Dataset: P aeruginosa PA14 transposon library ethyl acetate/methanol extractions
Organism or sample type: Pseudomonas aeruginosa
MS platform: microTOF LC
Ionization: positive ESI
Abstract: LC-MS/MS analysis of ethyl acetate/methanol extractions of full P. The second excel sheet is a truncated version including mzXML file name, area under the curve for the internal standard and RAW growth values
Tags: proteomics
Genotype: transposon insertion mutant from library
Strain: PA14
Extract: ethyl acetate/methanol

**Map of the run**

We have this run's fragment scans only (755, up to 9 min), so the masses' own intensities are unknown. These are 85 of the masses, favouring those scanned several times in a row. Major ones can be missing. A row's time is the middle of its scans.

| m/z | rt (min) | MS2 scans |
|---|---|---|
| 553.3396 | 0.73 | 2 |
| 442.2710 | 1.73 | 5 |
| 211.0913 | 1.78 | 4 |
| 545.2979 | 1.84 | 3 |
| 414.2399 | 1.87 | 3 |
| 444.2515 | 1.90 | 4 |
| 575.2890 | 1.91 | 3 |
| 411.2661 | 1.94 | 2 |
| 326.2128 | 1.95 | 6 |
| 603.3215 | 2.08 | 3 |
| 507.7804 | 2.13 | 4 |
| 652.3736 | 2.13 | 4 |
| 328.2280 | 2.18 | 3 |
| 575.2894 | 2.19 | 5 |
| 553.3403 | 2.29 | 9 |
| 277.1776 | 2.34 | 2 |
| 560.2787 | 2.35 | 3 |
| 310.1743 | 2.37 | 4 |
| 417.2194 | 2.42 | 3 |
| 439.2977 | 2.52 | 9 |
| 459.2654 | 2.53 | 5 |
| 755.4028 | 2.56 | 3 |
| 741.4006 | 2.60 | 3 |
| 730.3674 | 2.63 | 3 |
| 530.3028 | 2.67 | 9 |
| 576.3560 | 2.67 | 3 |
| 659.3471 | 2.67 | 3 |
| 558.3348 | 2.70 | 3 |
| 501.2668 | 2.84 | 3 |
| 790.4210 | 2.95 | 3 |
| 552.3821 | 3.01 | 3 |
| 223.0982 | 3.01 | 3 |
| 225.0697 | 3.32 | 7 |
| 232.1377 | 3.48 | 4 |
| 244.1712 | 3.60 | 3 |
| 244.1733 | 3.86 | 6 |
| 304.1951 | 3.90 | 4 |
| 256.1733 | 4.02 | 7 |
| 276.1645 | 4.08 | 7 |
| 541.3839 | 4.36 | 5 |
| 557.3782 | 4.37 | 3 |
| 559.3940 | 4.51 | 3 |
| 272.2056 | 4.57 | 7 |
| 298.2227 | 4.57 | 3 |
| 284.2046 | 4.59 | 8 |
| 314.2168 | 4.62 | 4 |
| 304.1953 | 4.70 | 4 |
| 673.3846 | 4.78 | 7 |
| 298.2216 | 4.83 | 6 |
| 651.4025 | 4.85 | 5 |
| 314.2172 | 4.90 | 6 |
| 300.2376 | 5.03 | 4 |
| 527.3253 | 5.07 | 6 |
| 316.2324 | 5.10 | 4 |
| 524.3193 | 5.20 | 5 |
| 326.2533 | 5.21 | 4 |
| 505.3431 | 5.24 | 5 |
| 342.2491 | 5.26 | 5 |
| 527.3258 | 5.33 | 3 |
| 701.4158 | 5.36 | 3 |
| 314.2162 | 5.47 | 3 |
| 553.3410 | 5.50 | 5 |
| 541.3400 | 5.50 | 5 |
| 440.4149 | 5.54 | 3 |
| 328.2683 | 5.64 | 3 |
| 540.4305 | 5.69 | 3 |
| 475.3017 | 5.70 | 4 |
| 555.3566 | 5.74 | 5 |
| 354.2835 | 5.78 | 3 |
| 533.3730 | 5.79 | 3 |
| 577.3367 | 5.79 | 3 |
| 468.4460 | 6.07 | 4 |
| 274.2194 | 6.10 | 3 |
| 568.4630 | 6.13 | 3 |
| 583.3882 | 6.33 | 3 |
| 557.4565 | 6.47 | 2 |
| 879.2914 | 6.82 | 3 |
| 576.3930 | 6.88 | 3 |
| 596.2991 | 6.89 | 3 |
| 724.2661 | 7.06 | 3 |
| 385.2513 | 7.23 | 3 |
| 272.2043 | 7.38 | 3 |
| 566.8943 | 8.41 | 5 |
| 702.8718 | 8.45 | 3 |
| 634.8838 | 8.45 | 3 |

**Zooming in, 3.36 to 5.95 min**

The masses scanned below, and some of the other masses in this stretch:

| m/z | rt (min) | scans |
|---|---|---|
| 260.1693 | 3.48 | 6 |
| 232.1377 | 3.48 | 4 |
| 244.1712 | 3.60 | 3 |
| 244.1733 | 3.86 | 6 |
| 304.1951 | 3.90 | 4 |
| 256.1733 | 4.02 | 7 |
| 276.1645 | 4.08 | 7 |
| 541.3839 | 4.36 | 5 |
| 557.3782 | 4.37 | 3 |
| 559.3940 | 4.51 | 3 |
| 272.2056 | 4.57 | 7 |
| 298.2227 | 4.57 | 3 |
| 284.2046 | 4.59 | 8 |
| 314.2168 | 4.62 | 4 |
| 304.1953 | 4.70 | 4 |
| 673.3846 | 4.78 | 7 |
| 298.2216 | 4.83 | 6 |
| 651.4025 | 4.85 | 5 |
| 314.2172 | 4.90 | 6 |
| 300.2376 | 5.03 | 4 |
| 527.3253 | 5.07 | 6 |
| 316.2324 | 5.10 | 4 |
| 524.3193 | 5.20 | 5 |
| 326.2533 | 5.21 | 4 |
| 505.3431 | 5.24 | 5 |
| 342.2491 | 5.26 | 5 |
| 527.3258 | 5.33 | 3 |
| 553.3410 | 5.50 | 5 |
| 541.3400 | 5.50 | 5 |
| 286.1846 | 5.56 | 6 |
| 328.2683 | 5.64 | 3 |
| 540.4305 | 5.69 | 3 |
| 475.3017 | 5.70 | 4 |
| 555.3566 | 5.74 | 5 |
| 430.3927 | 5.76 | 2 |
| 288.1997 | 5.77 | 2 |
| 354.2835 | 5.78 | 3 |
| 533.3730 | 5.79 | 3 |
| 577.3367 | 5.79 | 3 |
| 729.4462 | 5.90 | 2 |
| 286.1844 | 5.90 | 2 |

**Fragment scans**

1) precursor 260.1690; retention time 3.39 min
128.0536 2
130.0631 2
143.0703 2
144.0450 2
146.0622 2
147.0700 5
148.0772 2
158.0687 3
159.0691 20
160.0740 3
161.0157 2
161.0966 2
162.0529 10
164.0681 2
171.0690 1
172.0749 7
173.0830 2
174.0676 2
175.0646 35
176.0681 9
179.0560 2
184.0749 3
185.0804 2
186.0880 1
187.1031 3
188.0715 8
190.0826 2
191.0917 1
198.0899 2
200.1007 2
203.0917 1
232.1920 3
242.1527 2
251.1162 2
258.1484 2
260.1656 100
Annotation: Reads as calcium adduct ion (CaC15H26N+).

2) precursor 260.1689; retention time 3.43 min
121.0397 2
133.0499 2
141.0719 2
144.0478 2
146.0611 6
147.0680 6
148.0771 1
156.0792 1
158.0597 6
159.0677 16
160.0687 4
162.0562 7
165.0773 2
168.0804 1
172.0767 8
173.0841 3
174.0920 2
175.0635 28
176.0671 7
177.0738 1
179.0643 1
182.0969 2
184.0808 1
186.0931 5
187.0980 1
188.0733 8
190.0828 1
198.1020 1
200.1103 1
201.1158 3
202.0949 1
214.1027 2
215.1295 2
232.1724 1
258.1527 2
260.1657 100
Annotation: Reads as calcium adduct ion (CaC15H26N+).

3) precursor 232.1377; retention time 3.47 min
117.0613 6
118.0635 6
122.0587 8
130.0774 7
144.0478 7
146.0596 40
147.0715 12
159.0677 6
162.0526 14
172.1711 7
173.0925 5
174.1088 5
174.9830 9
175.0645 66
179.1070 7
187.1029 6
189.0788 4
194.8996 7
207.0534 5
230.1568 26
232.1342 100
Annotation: Reads as calcium adduct ion (CaC13H22N+).

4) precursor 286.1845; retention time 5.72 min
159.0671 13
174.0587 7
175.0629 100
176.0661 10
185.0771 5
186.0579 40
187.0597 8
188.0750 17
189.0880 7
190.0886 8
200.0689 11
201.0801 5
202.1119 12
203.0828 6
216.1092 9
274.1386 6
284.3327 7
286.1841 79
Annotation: Reads as calcium adduct ion (CaC15H29NNa+). This scan alone may not settle the call.

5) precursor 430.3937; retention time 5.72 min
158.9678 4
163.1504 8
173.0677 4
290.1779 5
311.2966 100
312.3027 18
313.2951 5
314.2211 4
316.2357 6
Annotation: Tentatively bis(2-hydroxyethyl)-methyl-(2-octadecanoyloxyethyl)azanium, CCCCCCCCCCCCCCCCCC(=O)OCC[N+](C)(CCO)CCO or a related isomer (C25H52NO4, [M]+).
Peak assignments:
311.2966: C20H39O2+

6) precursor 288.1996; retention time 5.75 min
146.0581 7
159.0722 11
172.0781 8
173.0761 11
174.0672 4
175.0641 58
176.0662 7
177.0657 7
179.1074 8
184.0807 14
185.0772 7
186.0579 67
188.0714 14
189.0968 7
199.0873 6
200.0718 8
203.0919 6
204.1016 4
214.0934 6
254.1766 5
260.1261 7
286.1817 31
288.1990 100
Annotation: Reads as magnesium adduct ion (MgC14H29N2ONa+).

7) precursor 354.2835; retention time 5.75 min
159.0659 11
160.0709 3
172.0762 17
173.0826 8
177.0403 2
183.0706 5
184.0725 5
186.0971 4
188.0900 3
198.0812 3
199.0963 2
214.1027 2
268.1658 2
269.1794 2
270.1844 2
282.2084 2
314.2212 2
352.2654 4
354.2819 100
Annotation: Ion formula probably C24H36NO+. This scan alone may not settle the call.
Chance of each structure for C24H35NO [M+H]+:
1-methyl-2-[(Z)-tetradec-3-enyl]quinolin-4-one, CCCCCCCCCCC=CCCc1cc(=O)c2ccccc2n1C, p=11%
1-methyl-2-[(Z)-tetradec-4-enyl]quinolin-4-one, CCCCCCCCCC=CCCCc1cc(=O)c2ccccc2n1C, p=7%
1-methyl-2-[(Z)-tetradec-5-enyl]quinolin-4-one, CCCCCCCCC=CCCCCc1cc(=O)c2ccccc2n1C, p=4%
CCCCCC=CCCCCCCCCc1cc(=O)c2ccccc2[nH]1 (in silico), p=3%
something else, p=75%
Peak assignments:
354.2819: C24H36NO+ (precursor)
270.1844: C18H24NO+ (C6H12 lost)
172.0762: C11H10NO+

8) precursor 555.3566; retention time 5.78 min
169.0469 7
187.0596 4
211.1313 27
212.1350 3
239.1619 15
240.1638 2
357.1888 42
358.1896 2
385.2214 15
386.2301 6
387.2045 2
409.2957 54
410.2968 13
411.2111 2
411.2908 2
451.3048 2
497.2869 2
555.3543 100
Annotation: Tentatively CCCCCCCCCC(CC(=O)O)OC(=O)CC(CCCCCCC)OC1OC(C)C(O)C(O)C1O or a related isomer (C28H52O9, [M+Na]+).
Chance of each structure for C28H52O9 [M+Na]+:
CCCCCCCCCC(CC(=O)O)OC(=O)CC(CCCCCCC)OC1OC(C)C(O)C(O)C1O, p=41%
CCCCCCCCCC(CC(=O)OC(CCCCCCC)CC(=O)O)OC1OC(C)C(O)C(O)C1O, p=14%
something else, p=45%
Peak assignments:
555.3543: C28H52NaO9+ (precursor)
169.0469: C6H10NaO4+

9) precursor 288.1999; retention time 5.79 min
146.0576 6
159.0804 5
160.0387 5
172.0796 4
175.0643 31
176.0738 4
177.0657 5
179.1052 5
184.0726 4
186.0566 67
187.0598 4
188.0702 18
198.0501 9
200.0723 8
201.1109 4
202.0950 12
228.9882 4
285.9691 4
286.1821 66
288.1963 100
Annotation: Reads as magnesium adduct ion (MgC14H29N2ONa+).

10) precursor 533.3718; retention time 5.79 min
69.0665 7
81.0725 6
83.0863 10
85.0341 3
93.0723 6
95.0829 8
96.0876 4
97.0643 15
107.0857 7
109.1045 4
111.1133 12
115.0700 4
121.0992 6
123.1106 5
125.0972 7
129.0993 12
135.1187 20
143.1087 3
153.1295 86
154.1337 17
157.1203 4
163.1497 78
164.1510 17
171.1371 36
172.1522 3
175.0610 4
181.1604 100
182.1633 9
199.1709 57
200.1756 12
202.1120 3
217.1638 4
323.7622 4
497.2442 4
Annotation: Comes out with scan 8, and together they fit one molecule, C28H52O9, as [M+Na]+ there and [M+H]+ here. From this scan alone: Tentatively CCCCCCCCCC(CC(=O)OC(CCCCCCC)CC(=O)O)OC1OC(C)C(O)C(O)C1O or a related isomer (C28H52O9, [M+H]+).
Chance of each structure for C28H52O9 [M+H]+:
CCCCCCCCCC(CC(=O)OC(CCCCCCC)CC(=O)O)OC1OC(C)C(O)C(O)C1O, p=26%
CCCCCCCCCC(CC(=O)O)OC(=O)CC(CCCCCCC)OC1OC(C)C(O)C(O)C1O, p=18%
something else, p=56%
Peak assignments:
199.1709: C12H23O2+
181.1604: C12H21O+
175.0610: C7H11O5+
171.1371: C10H19O2+
163.1497: C12H19+
125.0972: C8H13O+
107.0857: C8H11+
97.0643: C6H9O+
83.0863: C6H11+

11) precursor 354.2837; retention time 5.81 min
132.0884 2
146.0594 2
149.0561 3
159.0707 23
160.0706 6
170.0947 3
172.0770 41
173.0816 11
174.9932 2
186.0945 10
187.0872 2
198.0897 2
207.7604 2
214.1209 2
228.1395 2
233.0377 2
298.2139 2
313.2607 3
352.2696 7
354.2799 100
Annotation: Ion formula probably C24H36NO+. This scan alone may not settle the call.

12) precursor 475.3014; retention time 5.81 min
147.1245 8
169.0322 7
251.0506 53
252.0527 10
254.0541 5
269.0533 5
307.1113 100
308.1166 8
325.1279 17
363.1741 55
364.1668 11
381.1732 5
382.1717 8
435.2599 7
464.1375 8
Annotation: Likely formula C28H43O4P ([M+H]+, ion C28H44O4P+).
Peak assignments:
363.1741: C20H28O4P+
307.1113: C16H20O4P+

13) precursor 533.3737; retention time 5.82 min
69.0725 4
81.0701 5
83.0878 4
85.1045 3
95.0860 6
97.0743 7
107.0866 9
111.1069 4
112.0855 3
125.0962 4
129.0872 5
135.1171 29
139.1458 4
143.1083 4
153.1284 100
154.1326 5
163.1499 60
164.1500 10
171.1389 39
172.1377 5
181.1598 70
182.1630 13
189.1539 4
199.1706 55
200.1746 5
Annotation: Elutes with scan 8, and the two masses fit one molecule, C28H52O9, as [M+Na]+ there and [M+H]+ here. Without that clue: Tentatively CCCCCCCCCC(CC(=O)OC(CCCCCCC)CC(=O)O)OC1OC(C)C(O)C(O)C1O or a related isomer (C28H52O9, [M+H]+). Likely class: Fatty Acyls.
Chance of each structure for C28H52O9 [M+H]+:
CCCCCCCCCC(CC(=O)OC(CCCCCCC)CC(=O)O)OC1OC(C)C(O)C(O)C1O, p=26%
CCCCCCCCCC(CC(=O)O)OC(=O)CC(CCCCCCC)OC1OC(C)C(O)C(O)C1O, p=18%
something else, p=56%
Peak assignments:
199.1706: C12H23O2+
181.1598: C12H21O+
171.1389: C10H19O2+
163.1499: C12H19+
153.1284: C10H17O+
135.1171: C10H15+
107.0866: C8H11+
95.0860: C7H11+
81.0701: C6H9+

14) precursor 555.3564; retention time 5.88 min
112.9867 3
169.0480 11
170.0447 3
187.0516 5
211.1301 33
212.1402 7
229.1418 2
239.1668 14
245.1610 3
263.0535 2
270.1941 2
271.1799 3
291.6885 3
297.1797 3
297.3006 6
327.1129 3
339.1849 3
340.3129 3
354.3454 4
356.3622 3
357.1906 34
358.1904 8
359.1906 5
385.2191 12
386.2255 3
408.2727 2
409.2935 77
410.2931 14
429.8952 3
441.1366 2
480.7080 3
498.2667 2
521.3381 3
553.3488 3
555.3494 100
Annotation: Tentatively CCCCCCCCCC(CC(=O)O)OC(=O)CC(CCCCCCC)OC1OC(C)C(O)C(O)C1O or a related isomer (C28H52O9, [M+Na]+). Likely class: Fatty Acyls.
Chance of each structure for C28H52O9 [M+Na]+:
CCCCCCCCCC(CC(=O)O)OC(=O)CC(CCCCCCC)OC1OC(C)C(O)C(O)C1O, p=40%
CCCCCCCCCC(CC(=O)OC(CCCCCCC)CC(=O)O)OC1OC(C)C(O)C(O)C1O, p=15%
something else, p=45%
Peak assignments:
555.3494: C28H52NaO9+ (precursor)
239.1668: C14H23O3+
211.1301: C10H20NaO3+
112.9867: C4HO4+

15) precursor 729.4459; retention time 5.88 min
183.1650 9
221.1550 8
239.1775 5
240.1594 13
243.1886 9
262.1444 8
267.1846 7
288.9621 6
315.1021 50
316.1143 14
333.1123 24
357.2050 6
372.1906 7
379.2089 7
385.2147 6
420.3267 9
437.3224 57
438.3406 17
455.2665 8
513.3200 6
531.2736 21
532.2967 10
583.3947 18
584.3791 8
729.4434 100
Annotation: Likely formula C36H66O13 ([M+Na]+, ion C36H66NaO13+). This scan alone may not settle the call.
Chance of each structure for C36H66O13 [M+Na]+:
CCCCCCCCCC(CC(=O)O)OC(=O)CC(CCCCCCCCC)OC1OC(C)C(O)C(O)C1OC1OC(C)C(O)C(O)C1O, p=39%
something else, p=61%
Peak assignments:
729.4434: C36H66NaO13+ (precursor)
221.1550: C14H21O2+

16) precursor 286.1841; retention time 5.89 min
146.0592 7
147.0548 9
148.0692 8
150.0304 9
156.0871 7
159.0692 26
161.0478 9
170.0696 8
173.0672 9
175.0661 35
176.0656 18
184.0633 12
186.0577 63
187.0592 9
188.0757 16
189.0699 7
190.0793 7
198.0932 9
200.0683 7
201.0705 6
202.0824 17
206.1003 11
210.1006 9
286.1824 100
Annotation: Ion formula probably C18H24NO2+. This scan alone may not settle the call. Some main peaks are unassigned, so the spectrum may be mixed.

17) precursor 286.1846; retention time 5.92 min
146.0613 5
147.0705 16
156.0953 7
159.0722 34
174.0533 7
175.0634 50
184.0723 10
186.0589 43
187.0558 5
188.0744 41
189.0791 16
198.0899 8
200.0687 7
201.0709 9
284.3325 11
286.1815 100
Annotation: Reads as calcium adduct ion (CaC15H29NNa+).

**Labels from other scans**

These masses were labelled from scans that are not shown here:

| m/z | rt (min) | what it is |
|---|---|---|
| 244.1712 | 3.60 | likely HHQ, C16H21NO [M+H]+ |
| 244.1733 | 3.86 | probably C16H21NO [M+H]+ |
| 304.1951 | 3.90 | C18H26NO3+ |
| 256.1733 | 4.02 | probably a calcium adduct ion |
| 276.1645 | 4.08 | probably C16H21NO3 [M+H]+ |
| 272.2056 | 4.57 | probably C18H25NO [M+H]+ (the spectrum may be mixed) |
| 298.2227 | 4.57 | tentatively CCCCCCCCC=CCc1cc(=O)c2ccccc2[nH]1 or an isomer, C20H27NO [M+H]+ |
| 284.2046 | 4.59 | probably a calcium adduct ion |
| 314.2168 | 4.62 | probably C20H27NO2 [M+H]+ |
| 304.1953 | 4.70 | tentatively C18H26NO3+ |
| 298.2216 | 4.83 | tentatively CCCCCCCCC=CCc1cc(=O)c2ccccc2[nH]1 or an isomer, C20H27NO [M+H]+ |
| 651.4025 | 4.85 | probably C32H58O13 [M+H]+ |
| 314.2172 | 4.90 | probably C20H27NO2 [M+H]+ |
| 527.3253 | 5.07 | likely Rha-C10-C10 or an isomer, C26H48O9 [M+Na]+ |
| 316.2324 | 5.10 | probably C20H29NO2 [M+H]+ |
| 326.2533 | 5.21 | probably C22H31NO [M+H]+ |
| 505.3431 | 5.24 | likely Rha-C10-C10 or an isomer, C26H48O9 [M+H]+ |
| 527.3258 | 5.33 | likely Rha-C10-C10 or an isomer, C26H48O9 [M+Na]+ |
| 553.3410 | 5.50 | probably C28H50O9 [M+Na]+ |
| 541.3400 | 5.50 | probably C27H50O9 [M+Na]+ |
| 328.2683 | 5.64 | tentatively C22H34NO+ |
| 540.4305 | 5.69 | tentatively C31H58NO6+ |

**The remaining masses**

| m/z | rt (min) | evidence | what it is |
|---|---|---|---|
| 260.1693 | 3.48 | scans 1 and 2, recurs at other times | probably a calcium adduct ion (perhaps background, or a peak's tail) |
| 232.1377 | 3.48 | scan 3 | probably a calcium adduct ion |
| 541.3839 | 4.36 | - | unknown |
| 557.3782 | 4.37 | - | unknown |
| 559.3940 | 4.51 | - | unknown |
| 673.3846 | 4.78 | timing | probably [M+Na]+ of the molecule that gives 651.4025 (C32H58O13) |
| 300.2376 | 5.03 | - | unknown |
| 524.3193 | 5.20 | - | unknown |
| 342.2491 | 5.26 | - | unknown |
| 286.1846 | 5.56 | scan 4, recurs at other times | probably a calcium adduct ion (perhaps background, or a peak's tail) |
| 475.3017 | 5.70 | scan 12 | probably C28H43O4P [M+H]+ |
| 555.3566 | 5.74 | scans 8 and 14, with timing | tentatively CCCCCCCCCC(CC(=O)O)OC(=O)CC(CCCCCCC)OC1OC(C)C(O)C(O)C1O or an isomer, C28H52O9 [M+Na]+, though it may just be [M+Na]+ of the molecule that gives 533.3730 (C28H52O9) |
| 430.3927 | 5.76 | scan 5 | tentatively bis(2-hydroxyethyl)-methyl-(2-octadecanoyloxyethyl)azanium or an isomer, C25H52NO4 [M]+, usually a lab contaminant |
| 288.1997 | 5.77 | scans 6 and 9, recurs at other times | probably a magnesium adduct ion (perhaps background, or a peak's tail) |
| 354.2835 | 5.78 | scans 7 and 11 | tentatively C24H36NO+ |
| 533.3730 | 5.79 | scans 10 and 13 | tentatively CCCCCCCCCC(CC(=O)OC(CCCCCCC)CC(=O)O)OC1OC(C)C(O)C(O)C1O or an isomer, C28H52O9 [M+H]+ |
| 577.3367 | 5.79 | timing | probably [M+2Na-H]+ of the molecule that gives 533.3730 (C28H52O9) |
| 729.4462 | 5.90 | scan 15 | probably C36H66O13 [M+Na]+ |
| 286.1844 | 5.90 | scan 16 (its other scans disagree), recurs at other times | tentatively C18H24NO2+ (the spectrum may be mixed) (perhaps background, or a peak's tail) |

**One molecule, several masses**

- At 4.85 min, 2 masses probably come from one molecule, C32H58O13: 651.4025 [M+H]+ and 673.3846 [M+Na]+.
- At 5.79 min, 2 masses probably come from one molecule, tentatively CCCCCCCCCC(CC(=O)OC(CCCCCCC)CC(=O)O)OC1OC(C)C(O)C(O)C1O or an isomer (C28H52O9): 533.3730 [M+H]+ and 577.3367 [M+2Na-H]+.